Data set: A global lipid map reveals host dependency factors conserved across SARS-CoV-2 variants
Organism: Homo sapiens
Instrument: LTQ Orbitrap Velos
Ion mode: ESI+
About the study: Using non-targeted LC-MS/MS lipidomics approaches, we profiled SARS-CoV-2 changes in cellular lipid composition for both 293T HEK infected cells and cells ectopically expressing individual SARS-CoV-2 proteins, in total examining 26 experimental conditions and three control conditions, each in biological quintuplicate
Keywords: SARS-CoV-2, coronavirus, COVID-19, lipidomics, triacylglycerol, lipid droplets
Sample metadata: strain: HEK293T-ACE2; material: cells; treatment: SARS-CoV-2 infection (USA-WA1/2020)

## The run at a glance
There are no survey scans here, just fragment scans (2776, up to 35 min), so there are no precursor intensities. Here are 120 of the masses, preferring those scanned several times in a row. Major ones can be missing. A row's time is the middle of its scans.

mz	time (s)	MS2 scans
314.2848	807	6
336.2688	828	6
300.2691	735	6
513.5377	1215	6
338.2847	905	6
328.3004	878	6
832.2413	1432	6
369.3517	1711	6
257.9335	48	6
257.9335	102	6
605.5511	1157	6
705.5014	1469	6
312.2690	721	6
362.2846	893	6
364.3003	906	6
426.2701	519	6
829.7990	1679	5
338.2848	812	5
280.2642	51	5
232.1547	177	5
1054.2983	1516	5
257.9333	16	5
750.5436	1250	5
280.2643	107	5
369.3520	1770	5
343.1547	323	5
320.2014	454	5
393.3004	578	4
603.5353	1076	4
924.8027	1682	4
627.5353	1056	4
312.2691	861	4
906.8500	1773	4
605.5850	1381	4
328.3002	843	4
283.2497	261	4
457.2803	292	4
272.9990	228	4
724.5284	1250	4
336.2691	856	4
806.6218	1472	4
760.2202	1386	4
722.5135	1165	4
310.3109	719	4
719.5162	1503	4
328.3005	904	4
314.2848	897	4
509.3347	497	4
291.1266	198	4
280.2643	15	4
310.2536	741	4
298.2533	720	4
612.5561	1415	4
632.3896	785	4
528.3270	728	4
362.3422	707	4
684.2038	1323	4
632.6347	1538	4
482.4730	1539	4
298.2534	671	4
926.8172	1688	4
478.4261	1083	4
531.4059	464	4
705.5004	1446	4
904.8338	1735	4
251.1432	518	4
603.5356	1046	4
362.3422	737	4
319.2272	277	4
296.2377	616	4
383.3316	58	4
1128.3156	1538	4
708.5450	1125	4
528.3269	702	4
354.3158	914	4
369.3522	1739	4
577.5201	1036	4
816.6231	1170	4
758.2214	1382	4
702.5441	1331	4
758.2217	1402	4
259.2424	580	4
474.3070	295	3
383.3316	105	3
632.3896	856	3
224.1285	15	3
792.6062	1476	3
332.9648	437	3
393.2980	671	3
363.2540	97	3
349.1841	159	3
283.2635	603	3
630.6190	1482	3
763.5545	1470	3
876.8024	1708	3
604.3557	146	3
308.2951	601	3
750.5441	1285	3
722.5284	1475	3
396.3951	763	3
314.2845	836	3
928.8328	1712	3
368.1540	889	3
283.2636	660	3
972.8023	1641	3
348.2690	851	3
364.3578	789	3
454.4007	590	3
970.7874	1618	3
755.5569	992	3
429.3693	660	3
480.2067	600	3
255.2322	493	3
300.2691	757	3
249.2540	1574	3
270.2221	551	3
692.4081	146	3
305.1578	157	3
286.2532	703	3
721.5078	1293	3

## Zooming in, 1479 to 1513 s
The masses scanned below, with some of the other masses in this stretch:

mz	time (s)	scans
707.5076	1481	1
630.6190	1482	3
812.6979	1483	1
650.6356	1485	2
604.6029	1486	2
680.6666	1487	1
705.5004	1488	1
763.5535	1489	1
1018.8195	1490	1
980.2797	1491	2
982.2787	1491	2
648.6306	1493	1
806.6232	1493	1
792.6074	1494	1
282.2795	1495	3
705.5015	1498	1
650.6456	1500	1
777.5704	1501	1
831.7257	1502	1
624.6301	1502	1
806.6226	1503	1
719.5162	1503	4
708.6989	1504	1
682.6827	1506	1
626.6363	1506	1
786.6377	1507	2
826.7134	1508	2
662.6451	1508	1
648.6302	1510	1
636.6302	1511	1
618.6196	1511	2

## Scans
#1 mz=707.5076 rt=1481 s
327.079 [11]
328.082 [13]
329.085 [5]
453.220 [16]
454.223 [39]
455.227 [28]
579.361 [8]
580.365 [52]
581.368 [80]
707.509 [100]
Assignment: Best ion formula, uncertain: C45H70O4P+. What was isolated is the M+2 isotope of that ion.

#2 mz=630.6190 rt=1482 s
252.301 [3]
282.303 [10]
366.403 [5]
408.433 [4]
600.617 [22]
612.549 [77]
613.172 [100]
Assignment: Ion formula C42H80NO2+; adduct and structure open. This scan alone may not settle the call. Some main peaks are unassigned, so the spectrum may be mixed.

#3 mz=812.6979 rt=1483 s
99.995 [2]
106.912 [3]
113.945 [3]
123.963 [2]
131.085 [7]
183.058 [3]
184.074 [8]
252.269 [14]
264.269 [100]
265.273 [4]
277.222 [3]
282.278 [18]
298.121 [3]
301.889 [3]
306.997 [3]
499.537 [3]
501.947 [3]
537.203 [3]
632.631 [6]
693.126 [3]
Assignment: hexosylceramide; HexCer 18:1;O2/24:0; C48H93NO8; [M+H]+.
Fragment ions:
  264.269 = C18H34N+
  252.269 = C17H34N+
  131.085 = C10H11+

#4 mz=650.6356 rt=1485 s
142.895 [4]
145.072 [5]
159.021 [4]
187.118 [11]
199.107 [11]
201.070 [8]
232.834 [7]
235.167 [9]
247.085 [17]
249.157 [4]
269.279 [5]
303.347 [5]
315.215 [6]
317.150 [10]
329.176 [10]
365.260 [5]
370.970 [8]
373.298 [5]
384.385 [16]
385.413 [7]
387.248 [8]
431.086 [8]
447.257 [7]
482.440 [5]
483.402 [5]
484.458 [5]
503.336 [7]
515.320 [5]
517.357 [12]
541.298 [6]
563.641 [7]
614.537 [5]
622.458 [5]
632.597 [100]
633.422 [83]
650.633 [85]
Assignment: Best ion formula, uncertain: C42H82NO3+. What was isolated is the M+2 isotope of that ion.

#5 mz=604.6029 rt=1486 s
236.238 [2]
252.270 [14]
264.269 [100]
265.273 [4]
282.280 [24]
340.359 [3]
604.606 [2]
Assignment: [M+H-H2O]+ of Cer 18:1;O2/22:0, C40H79NO3 (rule-based lipid annotation). Double-bond positions are not determined.
Fragment ions:
  604.606 = C40H78NO2+ (precursor)
  282.280 = C18H36NO+
  264.269 = C18H34N+
  252.270 = C17H34N+

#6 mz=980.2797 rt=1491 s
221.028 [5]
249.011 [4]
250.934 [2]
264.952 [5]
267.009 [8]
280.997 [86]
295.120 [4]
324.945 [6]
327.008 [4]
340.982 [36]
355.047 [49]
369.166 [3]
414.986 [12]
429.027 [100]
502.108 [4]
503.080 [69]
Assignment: Likely siloxane background ion. This scan alone may not settle the call.

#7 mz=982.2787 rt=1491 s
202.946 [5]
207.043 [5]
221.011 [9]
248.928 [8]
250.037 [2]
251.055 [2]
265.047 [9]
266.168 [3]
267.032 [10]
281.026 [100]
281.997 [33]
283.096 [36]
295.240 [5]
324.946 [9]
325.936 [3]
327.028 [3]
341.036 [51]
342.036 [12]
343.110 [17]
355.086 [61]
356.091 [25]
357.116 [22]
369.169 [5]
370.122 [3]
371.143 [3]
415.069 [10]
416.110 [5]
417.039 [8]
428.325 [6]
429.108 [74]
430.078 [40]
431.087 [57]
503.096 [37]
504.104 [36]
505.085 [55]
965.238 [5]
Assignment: Likely siloxane background ion. This scan alone may not settle the call.

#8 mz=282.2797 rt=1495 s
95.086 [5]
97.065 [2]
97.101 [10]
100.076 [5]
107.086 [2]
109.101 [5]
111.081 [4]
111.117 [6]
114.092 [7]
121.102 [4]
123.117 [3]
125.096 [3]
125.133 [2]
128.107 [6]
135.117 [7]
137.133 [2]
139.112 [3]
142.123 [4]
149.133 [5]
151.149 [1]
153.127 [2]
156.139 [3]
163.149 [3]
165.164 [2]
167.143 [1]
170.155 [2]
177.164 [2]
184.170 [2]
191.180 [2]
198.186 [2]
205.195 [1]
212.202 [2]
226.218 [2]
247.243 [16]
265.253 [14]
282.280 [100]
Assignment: Lipid FA 18:1 amide (C18H35NO, [M+H]+), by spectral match. Double-bond position and branching are not determined.
Fragment ions:
  282.280 = C18H36NO+ (precursor)
  265.253 = C18H33O+ loss of NH3
  247.243 = C18H31+ loss of H2O + NH3
  226.218 = C14H28NO+ loss of C4H8
  212.202 = C13H26NO+ loss of C5H10
  198.186 = C12H24NO+ loss of C6H12
  184.170 = C11H22NO+ loss of C7H14
  170.155 = C10H20NO+ loss of C8H16
  167.143 = C11H19O+ loss of C7H17N
  165.164 = C12H21+ loss of C6H15NO
  156.139 = C9H18NO+ loss of C9H18
  153.127 = C10H17O+ loss of C8H19N
  151.149 = C11H19+ loss of C7H17NO
  149.133 = C11H17+
  142.123 = C8H16NO+ loss of C10H20
  139.112 = C9H15O+ loss of C9H21N
  137.133 = C10H17+ loss of C8H19NO
  135.117 = C10H15+
  128.107 = C7H14NO+ loss of C11H22
  125.133 = C9H17+ loss of C9H19NO
  125.096 = C8H13O+ loss of C10H23N
  123.117 = C9H15+ loss of C9H21NO
  121.102 = C9H13+
  114.092 = C6H12NO+ loss of C12H24
  111.117 = C8H15+ loss of C10H21NO
  111.081 = C7H11O+ loss of C11H25N
  109.101 = C8H13+ loss of C10H23NO
  107.086 = C8H11+
  100.076 = C5H10NO+ loss of C13H26
  97.101 = C7H13+ loss of C11H23NO
  97.065 = C6H9O+ loss of C12H27N
  95.086 = C7H11+ loss of C11H25NO

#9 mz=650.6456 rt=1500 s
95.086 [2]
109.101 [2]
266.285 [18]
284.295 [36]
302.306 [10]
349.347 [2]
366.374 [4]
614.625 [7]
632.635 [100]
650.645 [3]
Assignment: A weak lead: Cer 42:1;O2, C42H83NO3, [M+H]+.
Fragment ions:
  650.645 = C42H84NO3+ (precursor)
  632.635 = C42H82NO2+ loss of H2O
  614.625 = C42H80NO+ loss of 2 H2O
  302.306 = C18H40NO2+
  284.295 = C18H38NO+
  266.285 = C18H36N+

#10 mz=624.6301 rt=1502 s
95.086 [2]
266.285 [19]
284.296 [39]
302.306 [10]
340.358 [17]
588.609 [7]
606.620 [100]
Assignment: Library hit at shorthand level: Cer 40:0;O2 | C40H81NO3 | [M+H]+. Sum composition; the individual chains are not resolved.
Fragment ions:
  606.620 = C40H80NO2+ loss of H2O
  588.609 = C40H78NO+ loss of 2 H2O
  340.358 = C22H46NO+
  302.306 = C18H40NO2+
  284.296 = C18H38NO+
  266.285 = C18H36N+
  95.086 = C7H11+

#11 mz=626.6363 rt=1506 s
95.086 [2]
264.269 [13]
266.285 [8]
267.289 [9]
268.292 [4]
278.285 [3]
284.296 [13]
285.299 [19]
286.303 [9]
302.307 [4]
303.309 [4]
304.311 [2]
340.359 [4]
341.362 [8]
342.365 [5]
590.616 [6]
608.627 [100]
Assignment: Best ion formula, uncertain: C40H82NO3+. What was isolated is the M+2 isotope of that ion.

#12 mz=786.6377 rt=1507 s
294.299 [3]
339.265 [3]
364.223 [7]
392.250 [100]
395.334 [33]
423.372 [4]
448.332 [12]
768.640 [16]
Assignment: A weak lead: PE 40:0, C45H90NO8P, [M+H-H2O]+.

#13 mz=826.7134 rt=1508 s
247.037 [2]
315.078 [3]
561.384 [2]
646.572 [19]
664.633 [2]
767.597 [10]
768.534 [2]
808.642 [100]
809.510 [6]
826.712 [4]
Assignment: Best ion formula, uncertain: C49H96NO8+. This scan alone may not settle the call. Some main peaks are unassigned, so the spectrum may be mixed.

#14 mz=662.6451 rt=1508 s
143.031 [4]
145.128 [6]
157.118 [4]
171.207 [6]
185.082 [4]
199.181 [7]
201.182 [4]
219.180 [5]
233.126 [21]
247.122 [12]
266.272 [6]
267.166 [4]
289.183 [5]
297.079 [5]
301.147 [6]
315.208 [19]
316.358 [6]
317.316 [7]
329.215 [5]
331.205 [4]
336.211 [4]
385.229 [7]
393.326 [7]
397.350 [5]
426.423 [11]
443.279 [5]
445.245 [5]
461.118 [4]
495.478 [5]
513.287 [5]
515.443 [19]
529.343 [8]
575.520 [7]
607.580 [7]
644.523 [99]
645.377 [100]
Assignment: Best ion formula, uncertain: C43H84NO3+. This scan alone may not settle the call. Some main peaks are unassigned, so the spectrum may be mixed.

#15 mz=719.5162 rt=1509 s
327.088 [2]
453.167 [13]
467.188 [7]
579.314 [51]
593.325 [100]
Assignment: Best ion formula, uncertain: C46H72O4P+. This scan alone may not settle the call. Some main peaks are unassigned, so the spectrum may be mixed.

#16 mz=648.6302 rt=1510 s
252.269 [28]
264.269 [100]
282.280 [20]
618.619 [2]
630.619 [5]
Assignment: [M+H]+ of Cer 18:1;O2/24:1, C42H81NO3 (rule-based lipid annotation).
Fragment ions:
  630.619 = C42H80NO2+ loss of H2O
  282.280 = C18H36NO+
  264.269 = C18H34N+
  252.269 = C17H34N+

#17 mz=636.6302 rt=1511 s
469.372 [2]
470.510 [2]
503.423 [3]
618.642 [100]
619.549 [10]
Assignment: Best ion formula, uncertain: C41H82NO3+. This scan alone may not settle the call. Some main peaks are unassigned, so the spectrum may be mixed.

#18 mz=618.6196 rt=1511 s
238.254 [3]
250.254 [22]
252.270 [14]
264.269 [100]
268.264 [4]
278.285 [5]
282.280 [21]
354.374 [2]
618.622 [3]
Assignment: Fragments are those of a ceramide. Mass fits Cer 18:1;O2/23:0, C41H81NO3, as [M+H-H2O]+. Double-bond positions are not determined.
Fragment ions:
  618.622 = C41H80NO2+ (precursor)
  282.280 = C18H36NO+
  278.285 = C19H36N+
  264.269 = C18H34N+
  252.270 = C17H34N+
  250.254 = C17H32N+

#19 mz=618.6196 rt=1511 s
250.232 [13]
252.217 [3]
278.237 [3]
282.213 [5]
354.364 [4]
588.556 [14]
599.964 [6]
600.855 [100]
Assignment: Best ion formula, uncertain: C41H80NO2+. This scan alone may not settle the call. Some main peaks are unassigned, so the spectrum may be mixed.

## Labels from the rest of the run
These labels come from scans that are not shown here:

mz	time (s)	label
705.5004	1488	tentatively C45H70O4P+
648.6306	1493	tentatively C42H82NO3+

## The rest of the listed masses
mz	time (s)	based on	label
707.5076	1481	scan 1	perhaps an isotope peak of C45H70O4P+
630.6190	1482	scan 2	probably C42H80NO2+ (the spectrum may be mixed)
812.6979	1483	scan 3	HexCer 18:1;O2/24:0, C48H93NO8 [M+H]+
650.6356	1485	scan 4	perhaps an isotope peak of C42H82NO3+
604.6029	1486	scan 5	Cer 18:1;O2/22:0, C40H79NO3 [M+H-H2O]+
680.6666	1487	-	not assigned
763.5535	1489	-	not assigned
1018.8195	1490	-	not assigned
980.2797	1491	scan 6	probably a siloxane background ion
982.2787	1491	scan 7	probably a siloxane background ion
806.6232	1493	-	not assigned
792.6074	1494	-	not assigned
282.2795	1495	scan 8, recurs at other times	putatively FA 18:1 amide, C18H35NO [M+H]+, usually a lab contaminant (perhaps background, or a peak's tail)
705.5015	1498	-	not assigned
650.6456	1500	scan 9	tentatively Cer 42:1;O2, C42H83NO3 [M+H]+
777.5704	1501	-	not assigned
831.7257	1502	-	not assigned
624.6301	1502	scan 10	putatively Cer 40:0;O2, C40H81NO3 [M+H]+
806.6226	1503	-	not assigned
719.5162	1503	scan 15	tentatively C46H72O4P+ (the spectrum may be mixed)
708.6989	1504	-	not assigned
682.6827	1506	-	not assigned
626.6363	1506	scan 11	perhaps an isotope peak of C40H82NO3+
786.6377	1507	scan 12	tentatively PE 40:0, C45H90NO8P [M+H-H2O]+
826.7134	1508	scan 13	tentatively C49H96NO8+ (the spectrum may be mixed)
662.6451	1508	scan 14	tentatively C43H84NO3+ (the spectrum may be mixed)
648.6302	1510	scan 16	Cer 18:1;O2/24:1, C42H81NO3 [M+H]+
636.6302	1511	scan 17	tentatively C41H82NO3+ (the spectrum may be mixed)
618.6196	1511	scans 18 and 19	Cer 18:1;O2/23:0, C41H81NO3 [M+H-H2O]+